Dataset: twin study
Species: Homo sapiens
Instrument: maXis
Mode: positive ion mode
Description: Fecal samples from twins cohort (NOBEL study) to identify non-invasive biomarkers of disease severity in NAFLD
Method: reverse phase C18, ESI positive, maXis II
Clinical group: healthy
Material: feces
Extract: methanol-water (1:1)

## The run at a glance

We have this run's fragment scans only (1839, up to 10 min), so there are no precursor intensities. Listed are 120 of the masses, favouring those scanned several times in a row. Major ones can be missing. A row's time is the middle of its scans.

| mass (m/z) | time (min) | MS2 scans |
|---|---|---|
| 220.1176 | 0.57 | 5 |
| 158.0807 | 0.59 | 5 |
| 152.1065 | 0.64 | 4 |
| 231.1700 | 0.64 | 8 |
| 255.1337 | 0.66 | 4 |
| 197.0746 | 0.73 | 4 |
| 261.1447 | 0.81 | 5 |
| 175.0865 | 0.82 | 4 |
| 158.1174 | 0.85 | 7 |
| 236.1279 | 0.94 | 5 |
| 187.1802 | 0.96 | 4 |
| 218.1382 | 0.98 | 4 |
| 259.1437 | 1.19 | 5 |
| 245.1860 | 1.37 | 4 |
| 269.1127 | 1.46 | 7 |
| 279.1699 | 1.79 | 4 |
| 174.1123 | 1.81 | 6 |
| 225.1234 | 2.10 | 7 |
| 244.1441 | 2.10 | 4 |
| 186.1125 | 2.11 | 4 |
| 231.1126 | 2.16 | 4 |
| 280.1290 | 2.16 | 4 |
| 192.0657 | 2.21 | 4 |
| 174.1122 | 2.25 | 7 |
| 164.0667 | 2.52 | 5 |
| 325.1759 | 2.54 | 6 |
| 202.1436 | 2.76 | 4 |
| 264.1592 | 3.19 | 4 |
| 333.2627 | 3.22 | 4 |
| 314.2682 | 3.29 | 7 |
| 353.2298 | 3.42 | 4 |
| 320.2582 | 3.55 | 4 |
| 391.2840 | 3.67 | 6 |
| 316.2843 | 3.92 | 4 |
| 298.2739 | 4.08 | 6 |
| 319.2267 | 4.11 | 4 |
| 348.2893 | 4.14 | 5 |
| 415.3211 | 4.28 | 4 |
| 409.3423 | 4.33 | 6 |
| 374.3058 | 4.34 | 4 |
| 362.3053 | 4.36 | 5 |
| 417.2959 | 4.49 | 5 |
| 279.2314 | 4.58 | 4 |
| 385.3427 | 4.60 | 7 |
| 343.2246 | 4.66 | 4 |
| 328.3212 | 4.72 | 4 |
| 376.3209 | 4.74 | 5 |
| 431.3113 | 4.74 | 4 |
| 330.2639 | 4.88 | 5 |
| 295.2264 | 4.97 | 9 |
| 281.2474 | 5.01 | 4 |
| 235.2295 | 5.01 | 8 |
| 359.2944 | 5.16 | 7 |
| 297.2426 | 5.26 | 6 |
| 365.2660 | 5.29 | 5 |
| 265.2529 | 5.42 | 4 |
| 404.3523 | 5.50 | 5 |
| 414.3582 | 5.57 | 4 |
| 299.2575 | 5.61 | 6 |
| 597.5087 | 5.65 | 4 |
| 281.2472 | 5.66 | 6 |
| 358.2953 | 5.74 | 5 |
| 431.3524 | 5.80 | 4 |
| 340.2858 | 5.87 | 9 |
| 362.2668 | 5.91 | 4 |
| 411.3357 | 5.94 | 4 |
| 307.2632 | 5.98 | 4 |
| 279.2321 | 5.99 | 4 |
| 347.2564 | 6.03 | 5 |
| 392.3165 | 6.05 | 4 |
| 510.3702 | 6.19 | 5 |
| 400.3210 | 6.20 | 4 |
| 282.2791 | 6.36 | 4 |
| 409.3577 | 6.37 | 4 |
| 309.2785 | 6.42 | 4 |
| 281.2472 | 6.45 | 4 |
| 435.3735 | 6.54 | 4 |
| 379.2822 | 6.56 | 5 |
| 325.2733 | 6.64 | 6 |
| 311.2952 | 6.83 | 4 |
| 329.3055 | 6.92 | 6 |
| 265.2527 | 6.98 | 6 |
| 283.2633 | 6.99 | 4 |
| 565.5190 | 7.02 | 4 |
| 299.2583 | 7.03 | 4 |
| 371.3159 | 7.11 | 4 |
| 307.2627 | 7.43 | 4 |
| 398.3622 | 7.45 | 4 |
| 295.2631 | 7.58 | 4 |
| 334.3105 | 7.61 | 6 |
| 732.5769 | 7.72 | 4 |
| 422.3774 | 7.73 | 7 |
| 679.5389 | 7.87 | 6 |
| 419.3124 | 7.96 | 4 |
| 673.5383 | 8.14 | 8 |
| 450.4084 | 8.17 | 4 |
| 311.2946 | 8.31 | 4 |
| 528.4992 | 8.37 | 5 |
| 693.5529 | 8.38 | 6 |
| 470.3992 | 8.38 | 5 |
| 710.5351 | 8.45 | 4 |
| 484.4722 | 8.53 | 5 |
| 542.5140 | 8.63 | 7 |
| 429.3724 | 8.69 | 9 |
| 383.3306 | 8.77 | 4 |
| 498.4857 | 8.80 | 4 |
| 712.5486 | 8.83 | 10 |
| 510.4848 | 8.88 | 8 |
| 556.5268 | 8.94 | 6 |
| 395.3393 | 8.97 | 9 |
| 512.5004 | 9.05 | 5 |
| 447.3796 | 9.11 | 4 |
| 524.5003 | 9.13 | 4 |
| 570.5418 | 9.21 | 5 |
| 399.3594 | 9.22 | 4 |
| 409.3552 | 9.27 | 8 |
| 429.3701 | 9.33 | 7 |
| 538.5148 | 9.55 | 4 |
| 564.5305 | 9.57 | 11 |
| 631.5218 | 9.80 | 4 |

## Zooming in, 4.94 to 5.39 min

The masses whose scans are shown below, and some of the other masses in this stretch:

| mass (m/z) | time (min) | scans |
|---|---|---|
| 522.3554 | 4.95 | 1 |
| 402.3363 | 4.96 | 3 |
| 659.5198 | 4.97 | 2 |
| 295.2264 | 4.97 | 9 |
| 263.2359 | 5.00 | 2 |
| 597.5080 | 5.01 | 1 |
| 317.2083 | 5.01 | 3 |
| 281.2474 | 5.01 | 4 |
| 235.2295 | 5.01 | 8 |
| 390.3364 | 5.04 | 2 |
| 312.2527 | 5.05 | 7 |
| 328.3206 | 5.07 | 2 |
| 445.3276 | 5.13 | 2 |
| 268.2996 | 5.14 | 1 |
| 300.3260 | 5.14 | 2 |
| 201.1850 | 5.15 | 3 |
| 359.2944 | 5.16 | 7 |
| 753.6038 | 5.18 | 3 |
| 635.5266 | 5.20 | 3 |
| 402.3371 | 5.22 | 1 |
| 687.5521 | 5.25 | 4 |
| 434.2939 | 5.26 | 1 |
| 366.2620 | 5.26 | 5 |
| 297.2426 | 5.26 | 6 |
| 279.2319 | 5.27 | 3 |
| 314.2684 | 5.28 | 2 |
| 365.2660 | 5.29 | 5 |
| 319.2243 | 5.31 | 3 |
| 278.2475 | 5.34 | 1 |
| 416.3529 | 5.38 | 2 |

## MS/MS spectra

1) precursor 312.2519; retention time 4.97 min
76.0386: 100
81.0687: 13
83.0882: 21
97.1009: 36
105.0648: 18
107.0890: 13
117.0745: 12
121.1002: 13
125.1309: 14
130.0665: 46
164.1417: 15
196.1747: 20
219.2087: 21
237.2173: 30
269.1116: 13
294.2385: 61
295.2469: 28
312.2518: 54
The ion is C18H34NO3+.

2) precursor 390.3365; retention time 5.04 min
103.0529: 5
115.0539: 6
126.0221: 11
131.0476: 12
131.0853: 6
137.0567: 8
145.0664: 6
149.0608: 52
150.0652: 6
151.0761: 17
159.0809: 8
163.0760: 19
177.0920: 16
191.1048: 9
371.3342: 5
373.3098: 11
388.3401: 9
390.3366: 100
The ion is C25H44NO2+. This scan alone may not settle the call.

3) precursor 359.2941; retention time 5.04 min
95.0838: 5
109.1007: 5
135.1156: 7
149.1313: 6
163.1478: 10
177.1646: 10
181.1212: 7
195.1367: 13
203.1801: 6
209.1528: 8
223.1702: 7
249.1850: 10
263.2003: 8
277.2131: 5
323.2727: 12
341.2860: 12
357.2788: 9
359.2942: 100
[M+H-H2O]+ of C24H40O3; best candidate, uncertain: Lithocholic acid, CC(CCC(=O)O)C1CCC2C3CCC4CC(O)CCC4(C)C3CCC12C.
Peak formulas, by exact mass:
359.2942: C24H39O2+ precursor
323.2727: C24H35+ (2 H2O lost)
263.2003: C17H27O2+ (C7H12 lost)
249.1850: C16H25O2+ (C8H14 lost)
223.1702: C14H23O2+ (C10H16 lost)
209.1528: C13H21O2+ (C11H18 lost)
203.1801: C15H23+ (C9H16O2 lost)
195.1367: C12H19O2+ (C12H20 lost)
181.1212: C11H17O2+ (C13H22 lost)
163.1478: C12H19+ (C12H20O2 lost)
149.1313: C11H17+
135.1156: C10H15+
109.1007: C8H13+
Structure candidates for C24H40O3 [M+H-H2O]+, most likely first:
Lithocholic acid, CC(CCC(=O)O)C1CCC2C3CCC4CC(O)CCC4(C)C3CCC12C 0.51
CC(CCC(=O)O)C1CCC2C3CCC4(O)CCCCC4(C)C3CCC12C 0.04
CC(CCC(=O)O)C1CCC2C3CCC4CCCC(O)C4(C)C3CCC12C 0.04
something else 0.41

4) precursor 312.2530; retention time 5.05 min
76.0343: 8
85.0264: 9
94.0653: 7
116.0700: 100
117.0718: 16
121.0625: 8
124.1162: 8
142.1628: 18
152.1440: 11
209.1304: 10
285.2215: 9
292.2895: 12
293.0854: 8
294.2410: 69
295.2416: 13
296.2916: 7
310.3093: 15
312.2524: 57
Ion C18H34NO3+, likely [M+H]+ of C18H33NO3; structure open.
Peak formulas, by exact mass:
312.2524: C18H34NO3+ precursor
294.2410: C18H32NO2+ (H2O lost)
152.1440: C10H18N+ (C8H16O3 lost)
116.0700: C5H10NO2+ (C13H24O lost)
94.0653: C6H8N+

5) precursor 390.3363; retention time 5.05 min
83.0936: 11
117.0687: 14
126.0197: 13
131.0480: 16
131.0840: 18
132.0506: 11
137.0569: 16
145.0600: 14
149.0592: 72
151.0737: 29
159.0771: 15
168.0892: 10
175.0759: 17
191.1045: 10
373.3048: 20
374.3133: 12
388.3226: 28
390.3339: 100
The ion is C25H44NO2+.

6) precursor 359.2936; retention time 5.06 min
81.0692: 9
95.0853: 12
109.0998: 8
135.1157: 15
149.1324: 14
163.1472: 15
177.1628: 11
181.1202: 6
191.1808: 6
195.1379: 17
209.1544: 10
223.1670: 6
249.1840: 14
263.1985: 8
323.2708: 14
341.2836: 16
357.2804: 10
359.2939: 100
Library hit: Lithocholic acid; C24H40O3; [M+H-H2O]+; C1CC(C(C)CCC(=O)O)C2(C)CCC3C(CCC4CC(O)CCC43C)C12. (Lipids and lipid-like molecules / Steroids and steroid derivatives).
Peak formulas, by exact mass:
359.2939: C24H39O2+ precursor
341.2836: C24H37O+ (H2O lost)
323.2708: C24H35+ (2 H2O lost)
263.1985: C17H27O2+ (C7H12 lost)
249.1840: C16H25O2+ (C8H14 lost)
209.1544: C13H21O2+ (C11H18 lost)
195.1379: C12H19O2+ (C12H20 lost)
177.1628: C13H21+ (C11H18O2 lost)
163.1472: C12H19+ (C12H20O2 lost)
149.1324: C11H17+
135.1157: C10H15+
109.0998: C8H13+
95.0853: C7H11+
81.0692: C6H9+

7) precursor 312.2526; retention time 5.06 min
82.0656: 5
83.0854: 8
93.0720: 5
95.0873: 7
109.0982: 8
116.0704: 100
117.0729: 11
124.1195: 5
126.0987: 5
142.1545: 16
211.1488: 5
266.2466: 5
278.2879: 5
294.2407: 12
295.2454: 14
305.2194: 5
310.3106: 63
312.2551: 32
Ion C18H34NO3+, likely [M+H]+ of C18H33NO3; structure open. Likely class: Carboxylic acids and derivatives.
Peak formulas, by exact mass:
312.2551: C18H34NO3+ precursor
294.2407: C18H32NO2+ (H2O lost)
266.2466: C17H32NO+ (CH2O2 lost)
116.0704: C5H10NO2+ (C13H24O lost)
83.0854: C6H11+
82.0656: C5H8N+

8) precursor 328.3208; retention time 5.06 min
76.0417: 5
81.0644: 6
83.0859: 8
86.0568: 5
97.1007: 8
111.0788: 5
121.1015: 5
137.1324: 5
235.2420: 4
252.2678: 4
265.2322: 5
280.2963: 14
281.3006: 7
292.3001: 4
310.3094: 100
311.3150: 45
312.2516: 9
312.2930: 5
Ion C20H42NO2+, likely [M+H]+ of C20H41NO2; structure open.
Peak formulas, by exact mass:
310.3094: C20H40NO+ (H2O lost)
292.3001: C20H38N+ (2 H2O lost)
252.2678: C17H34N+ (C3H8O2 lost)
137.1324: C10H17+
121.1015: C9H13+
97.1007: C7H13+
83.0859: C6H11+
Structure candidates for C20H41NO2 [M+H]+, most likely first:
N,N-Dimethylsphingosine, CCCCCCCCCCCCCC=CC(O)C(CO)N(C)C 0.12
something else 0.88

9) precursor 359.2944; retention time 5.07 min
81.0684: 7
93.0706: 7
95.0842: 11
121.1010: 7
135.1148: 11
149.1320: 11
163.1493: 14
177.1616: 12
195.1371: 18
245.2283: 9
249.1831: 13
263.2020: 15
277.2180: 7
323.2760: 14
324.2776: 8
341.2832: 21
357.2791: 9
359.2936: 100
The ion is C24H39O2+. This scan alone may not settle the call.

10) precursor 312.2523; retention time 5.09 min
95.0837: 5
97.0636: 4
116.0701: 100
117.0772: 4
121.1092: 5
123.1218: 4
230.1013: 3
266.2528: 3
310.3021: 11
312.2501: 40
Ion C18H34NO3+, likely [M+H]+ of C18H33NO3; structure open. This scan alone may not settle the call.
Peak formulas, by exact mass:
312.2501: C18H34NO3+ precursor
116.0701: C5H10NO2+ (C13H24O lost)
97.0636: C6H9O+

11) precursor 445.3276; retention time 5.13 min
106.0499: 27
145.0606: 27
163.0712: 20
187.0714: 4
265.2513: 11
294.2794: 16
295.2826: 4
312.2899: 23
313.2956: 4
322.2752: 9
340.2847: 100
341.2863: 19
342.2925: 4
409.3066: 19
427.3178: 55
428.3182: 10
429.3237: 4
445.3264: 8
Ion C23H45N2O6+, likely [M+H]+ of C23H44N2O6; structure open.
Peak formulas, by exact mass:
445.3264: C23H45N2O6+ precursor
427.3178: C23H43N2O5+ (H2O lost)
409.3066: C23H41N2O4+ (2 H2O lost)
340.2847: C20H38NO3+ (C3H7NO3 lost)
322.2752: C20H36NO2+ (C3H9NO4 lost)
312.2899: C19H38NO2+ (C4H7NO4 lost)
294.2794: C19H36NO+ (C4H9NO5 lost)
265.2513: C18H33O+ (C5H12N2O5 lost)
163.0712: C5H11N2O4+
145.0606: C5H9N2O3+
106.0499: C3H8NO3+
Structure candidates for C23H44N2O6 [M+H]+, most likely first:
CCCCCCCCCCCCCCCC(O)CC(=O)NCC(=O)NC(CO)C(=O)O (in silico) 0.21
something else 0.79

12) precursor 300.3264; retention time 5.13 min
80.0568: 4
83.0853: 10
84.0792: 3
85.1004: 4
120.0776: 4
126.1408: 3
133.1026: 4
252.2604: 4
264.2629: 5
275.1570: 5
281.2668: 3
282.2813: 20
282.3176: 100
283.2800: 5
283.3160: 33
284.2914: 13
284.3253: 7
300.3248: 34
The ion is C19H42NO+. This scan alone may not settle the call.

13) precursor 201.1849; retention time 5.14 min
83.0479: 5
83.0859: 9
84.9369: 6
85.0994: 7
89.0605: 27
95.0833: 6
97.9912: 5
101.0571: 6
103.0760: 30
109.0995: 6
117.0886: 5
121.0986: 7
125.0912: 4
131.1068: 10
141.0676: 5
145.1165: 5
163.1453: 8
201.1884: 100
Small ions: 131.1068 C7H15O2+, 103.0760 C5H11O2+, 89.0605 C4H9O2+, 83.0859 C6H11+. Often a marker: 89.0605 (polyethylene glycol unit); isomers are possible. Tentative formulas, best first: C12H25O2+, score 0.46.

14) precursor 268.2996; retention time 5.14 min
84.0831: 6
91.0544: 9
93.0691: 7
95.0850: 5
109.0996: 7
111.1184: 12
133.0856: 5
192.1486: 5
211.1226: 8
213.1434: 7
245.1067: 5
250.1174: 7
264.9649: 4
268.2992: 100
Ion formula probably C18H38N+. This ion alone may not settle the call.

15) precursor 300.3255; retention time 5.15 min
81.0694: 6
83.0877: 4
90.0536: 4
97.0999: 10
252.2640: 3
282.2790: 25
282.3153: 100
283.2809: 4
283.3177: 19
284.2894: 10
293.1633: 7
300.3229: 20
Ion C19H42NO+, likely [M+H]+ of C19H41NO; structure open.
Peak formulas, by exact mass:
300.3229: C19H42NO+ precursor
282.3153: C19H40N+ (H2O lost)
97.0999: C7H13+
81.0694: C6H9+

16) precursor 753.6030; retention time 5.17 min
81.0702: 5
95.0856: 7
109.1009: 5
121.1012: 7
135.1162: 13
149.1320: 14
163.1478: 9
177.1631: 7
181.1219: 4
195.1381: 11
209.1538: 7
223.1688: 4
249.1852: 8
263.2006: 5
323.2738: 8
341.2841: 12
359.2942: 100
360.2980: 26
Elutes with scan 6, and together they fit one molecule, C24H40O3, as [M+H-H2O]+ there and [2M+H]+ here. So this ion is probably C48H81O6+.
Peak formulas, by exact mass:
359.2942: C24H39O2+
341.2841: C24H37O+
323.2738: C24H35+
263.2006: C17H27O2+
249.1852: C16H25O2+
209.1538: C13H21O2+
195.1381: C12H19O2+
177.1631: C13H21+
163.1478: C12H19+
149.1320: C11H17+
135.1162: C10H15+
121.1012: C9H13+
109.1009: C8H13+
95.0856: C7H11+
81.0702: C6H9+

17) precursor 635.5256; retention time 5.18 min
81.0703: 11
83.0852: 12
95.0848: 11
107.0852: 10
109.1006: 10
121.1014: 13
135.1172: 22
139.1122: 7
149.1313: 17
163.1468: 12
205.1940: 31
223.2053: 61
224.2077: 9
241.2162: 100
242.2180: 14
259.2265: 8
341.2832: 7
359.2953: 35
Ion formula probably C39H71O6+. This scan alone may not settle the call.
Peak formulas, by exact mass:
359.2953: C24H39O2+
341.2832: C24H37O+
259.2265: C15H31O3+
241.2162: C15H29O2+
223.2053: C15H27O+
205.1940: C15H25+
163.1468: C12H19+
149.1313: C11H17+
139.1122: C9H15O+
135.1172: C10H15+
121.1014: C9H13+
109.1006: C8H13+
107.0852: C8H11+
95.0848: C7H11+
83.0852: C6H11+
81.0703: C6H9+

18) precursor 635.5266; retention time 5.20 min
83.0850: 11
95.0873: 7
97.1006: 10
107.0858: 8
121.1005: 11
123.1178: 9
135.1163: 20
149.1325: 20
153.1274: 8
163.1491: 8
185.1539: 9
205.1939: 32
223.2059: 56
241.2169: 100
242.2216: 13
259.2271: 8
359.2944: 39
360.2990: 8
Ion formula probably C39H71O6+. This scan alone may not settle the call.
Peak formulas, by exact mass:
359.2944: C24H39O2+
259.2271: C15H31O3+
241.2169: C15H29O2+
223.2059: C15H27O+
205.1939: C15H25+
185.1539: C11H21O2+
153.1274: C10H17O+
149.1325: C11H17+
135.1163: C10H15+
121.1005: C9H13+
107.0858: C8H11+
97.1006: C7H13+
83.0850: C6H11+

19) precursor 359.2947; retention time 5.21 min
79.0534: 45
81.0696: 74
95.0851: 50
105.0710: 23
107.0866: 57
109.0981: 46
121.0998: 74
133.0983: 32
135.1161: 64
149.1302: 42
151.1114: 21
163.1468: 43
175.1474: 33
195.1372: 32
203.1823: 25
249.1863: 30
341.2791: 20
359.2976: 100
Tentative formulas, best first: C24H39O2+, score 0.59. If C24H39O2+: assigned ions: 195.1372 C12H19O2+, 175.1474 C13H19+, 163.1468 C12H19+, 151.1114 C10H15O+, 135.1161 C10H15+, 121.0998 C9H13+, 95.0851 C7H11+, 81.0696 C6H9+, 79.0534 C6H7+.

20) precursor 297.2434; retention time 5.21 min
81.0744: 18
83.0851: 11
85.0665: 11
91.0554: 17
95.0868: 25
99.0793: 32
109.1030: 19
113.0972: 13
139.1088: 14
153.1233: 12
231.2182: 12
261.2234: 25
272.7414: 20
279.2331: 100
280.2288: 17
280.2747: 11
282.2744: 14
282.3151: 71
The ion is C18H33O3+. Much of the strong signal is not assigned to this ion.

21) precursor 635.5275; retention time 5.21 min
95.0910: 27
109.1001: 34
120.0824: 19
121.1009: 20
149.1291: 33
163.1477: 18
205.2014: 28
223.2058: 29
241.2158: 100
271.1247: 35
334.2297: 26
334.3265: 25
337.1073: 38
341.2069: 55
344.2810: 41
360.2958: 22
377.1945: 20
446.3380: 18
Small ions: 163.1477 C12H19+, 121.1009 C9H13+.

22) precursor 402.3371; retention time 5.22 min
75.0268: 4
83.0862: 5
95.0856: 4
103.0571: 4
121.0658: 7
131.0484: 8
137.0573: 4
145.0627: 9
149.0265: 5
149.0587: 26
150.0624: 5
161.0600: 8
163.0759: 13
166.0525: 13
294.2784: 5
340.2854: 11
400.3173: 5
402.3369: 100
Ion formula probably C26H44NO2+.
Peak formulas, by exact mass:
402.3369: C26H44NO2+ precursor
294.2784: C19H36NO+ (C7H8O lost)
163.0759: C10H11O2+
161.0600: C10H9O2+
149.0587: C9H9O2+
131.0484: C9H7O+
95.0856: C7H11+
83.0862: C6H11+

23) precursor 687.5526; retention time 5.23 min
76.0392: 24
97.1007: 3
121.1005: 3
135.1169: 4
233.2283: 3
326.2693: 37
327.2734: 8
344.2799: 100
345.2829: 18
Ion formula probably C38H75N2O8+. This ion alone may not settle the call.
Peak formulas, by exact mass:
344.2799: C19H38NO4+
326.2693: C19H36NO3+
76.0392: C2H6NO2+

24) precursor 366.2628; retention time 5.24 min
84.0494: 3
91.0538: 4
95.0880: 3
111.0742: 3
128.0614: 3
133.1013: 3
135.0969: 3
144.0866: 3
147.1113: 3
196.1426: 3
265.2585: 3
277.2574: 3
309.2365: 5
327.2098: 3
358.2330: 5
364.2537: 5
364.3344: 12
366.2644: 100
Small ions: 133.1013 C10H13+, 91.0538 C7H7+. Often a marker: 91.0538 (benzyl or tropylium); isomers are possible.

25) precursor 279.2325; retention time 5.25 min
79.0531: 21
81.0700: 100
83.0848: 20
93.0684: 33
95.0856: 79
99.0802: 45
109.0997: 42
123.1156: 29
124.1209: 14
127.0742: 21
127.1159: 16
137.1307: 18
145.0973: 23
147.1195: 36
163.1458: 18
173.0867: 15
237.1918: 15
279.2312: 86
The ion is C18H31O2+. May be an in-source fragment.

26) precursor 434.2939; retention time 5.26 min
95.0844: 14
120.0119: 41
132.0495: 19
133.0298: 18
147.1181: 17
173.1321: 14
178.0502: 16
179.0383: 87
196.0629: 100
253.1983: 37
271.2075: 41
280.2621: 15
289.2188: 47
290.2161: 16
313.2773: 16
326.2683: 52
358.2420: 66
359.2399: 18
Tentatively CCCCCCCCCCCCCCCC(=O)NC(CSCC(O)CO)C(=O)O or a related isomer (C22H43NO5S, [M+H]+).
Peak formulas, by exact mass:
358.2420: C19H36NO3S+ (C3H8O2 lost)
326.2683: C19H36NO3+ (C3H8O2S lost)
290.2161: C15H32NO2S+ (C7H12O3 lost)
289.2188: C16H33O2S+ (C6H11NO3 lost)
280.2621: C18H34NO+ (C4H10O4S lost)
271.2075: C16H31OS+ (C6H13NO4 lost)
253.1983: C16H29S+ (C6H15NO5 lost)
196.0629: C6H14NO4S+
179.0383: C9H9NOS+•
173.1321: C13H17+
120.0119: C3H6NO2S+
95.0844: C7H11+

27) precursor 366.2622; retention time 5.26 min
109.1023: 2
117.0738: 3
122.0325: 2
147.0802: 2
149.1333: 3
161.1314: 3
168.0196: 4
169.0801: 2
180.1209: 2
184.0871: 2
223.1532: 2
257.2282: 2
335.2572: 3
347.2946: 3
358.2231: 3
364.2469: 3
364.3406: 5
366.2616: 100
The ion is C19H37NNaO4+. This ion alone may not settle the call.

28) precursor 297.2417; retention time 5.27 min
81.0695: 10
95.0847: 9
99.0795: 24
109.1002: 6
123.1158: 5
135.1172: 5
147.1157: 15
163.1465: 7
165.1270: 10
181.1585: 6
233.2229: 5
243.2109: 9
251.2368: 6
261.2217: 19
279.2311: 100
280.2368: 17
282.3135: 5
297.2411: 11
Ion C18H33O3+, likely [M+H]+ of C18H32O3; structure open. Likely class: Fatty Acyls.
Peak formulas, by exact mass:
297.2411: C18H33O3+ precursor
279.2311: C18H31O2+ (H2O lost)
261.2217: C18H29O+ (2 H2O lost)
251.2368: C17H31O+ (CH2O2 lost)
243.2109: C18H27+ (3 H2O lost)
181.1585: C12H21O+ (C6H12O2 lost)
165.1270: C11H17O+ (C7H16O2 lost)
147.1157: C11H15+
135.1172: C10H15+ (C8H18O3 lost)
123.1158: C9H15+ (C9H18O3 lost)
109.1002: C8H13+ (C10H20O3 lost)
99.0795: C6H11O+ (C12H22O2 lost)
95.0847: C7H11+
81.0695: C6H9+

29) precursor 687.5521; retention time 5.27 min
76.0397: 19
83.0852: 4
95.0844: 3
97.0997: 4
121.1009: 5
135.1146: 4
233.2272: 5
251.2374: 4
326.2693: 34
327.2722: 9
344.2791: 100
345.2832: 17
Ion formula probably C38H75N2O8+. This ion alone may not settle the call.
Peak formulas, by exact mass:
344.2791: C19H38NO4+
326.2693: C19H36NO3+
233.2272: C17H29+
121.1009: C9H13+
83.0852: C6H11+
76.0397: C2H6NO2+

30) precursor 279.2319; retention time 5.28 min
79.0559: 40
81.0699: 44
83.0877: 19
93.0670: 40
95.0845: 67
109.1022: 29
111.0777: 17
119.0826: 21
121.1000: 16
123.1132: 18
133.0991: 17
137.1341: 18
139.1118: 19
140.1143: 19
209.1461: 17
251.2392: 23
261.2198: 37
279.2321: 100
Appears at about the same time as scan 28, and the two masses fit one molecule, C18H32O3, as [M+H]+ there and [M+H-H2O]+ here. The ion is then C18H31O2+.

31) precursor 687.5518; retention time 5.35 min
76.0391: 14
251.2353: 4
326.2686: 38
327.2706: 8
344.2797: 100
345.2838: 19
Ion formula probably C38H75N2O8+. This ion alone may not settle the call.
Peak formulas, by exact mass:
344.2797: C19H38NO4+
326.2686: C19H36NO3+
76.0391: C2H6NO2+

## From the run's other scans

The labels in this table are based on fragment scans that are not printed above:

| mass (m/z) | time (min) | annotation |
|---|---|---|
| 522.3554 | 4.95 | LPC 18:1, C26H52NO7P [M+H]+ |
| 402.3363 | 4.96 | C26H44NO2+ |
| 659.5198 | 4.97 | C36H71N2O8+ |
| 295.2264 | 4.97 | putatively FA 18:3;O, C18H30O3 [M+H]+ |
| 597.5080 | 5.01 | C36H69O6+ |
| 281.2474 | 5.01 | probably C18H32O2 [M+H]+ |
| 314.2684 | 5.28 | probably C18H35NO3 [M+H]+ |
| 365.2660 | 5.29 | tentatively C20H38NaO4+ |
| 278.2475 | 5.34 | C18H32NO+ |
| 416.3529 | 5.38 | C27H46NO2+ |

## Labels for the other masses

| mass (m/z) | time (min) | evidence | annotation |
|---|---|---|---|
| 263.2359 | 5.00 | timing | probably [M+H-H2O]+ of the molecule that gives 281.2474 (C18H32O2) |
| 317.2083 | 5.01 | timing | probably [M+Na]+ of the molecule that gives 295.2264 (putatively FA 18:3;O) |
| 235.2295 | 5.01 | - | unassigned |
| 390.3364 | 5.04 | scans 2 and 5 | probably C25H44NO2+ |
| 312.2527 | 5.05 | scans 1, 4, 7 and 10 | probably C18H33NO3 [M+H]+ |
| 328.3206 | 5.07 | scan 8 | probably C20H41NO2 [M+H]+ |
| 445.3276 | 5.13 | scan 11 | probably C23H44N2O6 [M+H]+ |
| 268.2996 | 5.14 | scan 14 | tentatively C18H38N+ |
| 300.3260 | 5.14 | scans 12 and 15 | probably C19H41NO [M+H]+ |
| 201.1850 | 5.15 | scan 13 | unassigned |
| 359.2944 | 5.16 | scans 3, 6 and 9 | putatively Lithocholic acid, C24H40O3 [M+H-H2O]+ |
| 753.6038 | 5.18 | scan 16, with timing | probably [2M+H]+ of the molecule that gives 359.2944 (putatively Lithocholic acid) |
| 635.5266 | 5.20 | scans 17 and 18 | tentatively C39H71O6+ |
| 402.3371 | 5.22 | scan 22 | tentatively C26H44NO2+ |
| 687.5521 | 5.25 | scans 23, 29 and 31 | tentatively C38H75N2O8+ |
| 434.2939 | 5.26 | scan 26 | tentatively CCCCCCCCCCCCCCCC(=O)NC(CSCC(O)CO)C(=O)O or an isomer, C22H43NO5S [M+H]+ |
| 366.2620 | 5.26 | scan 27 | probably C19H37NNaO4+ |
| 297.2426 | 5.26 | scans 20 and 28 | probably C18H32O3 [M+H]+ |
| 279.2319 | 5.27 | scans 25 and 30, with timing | probably [M+H-H2O]+ of the molecule that gives 297.2426 (C18H32O3) |
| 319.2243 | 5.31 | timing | probably [M+Na]+ of the molecule that gives 297.2426 (C18H32O3) |

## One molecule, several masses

- At 4.97 min, 2 masses probably come from one molecule, putatively FA 18:3;O (C18H30O3): 295.2264 [M+H]+ and 317.2083 [M+Na]+.
- At 5.01 min, 2 masses probably come from one molecule, C18H32O2: 281.2474 [M+H]+ and 263.2359 [M+H-H2O]+.
- At 5.16 min, 2 masses probably come from one molecule, putatively Lithocholic acid (C24H40O3): 359.2944 [M+H-H2O]+ and 753.6038 [2M+H]+.
- At 5.26 min, 3 masses probably come from one molecule, C18H32O3: 297.2426 [M+H]+, 319.2243 [M+Na]+ and 279.2319 [M+H-H2O]+.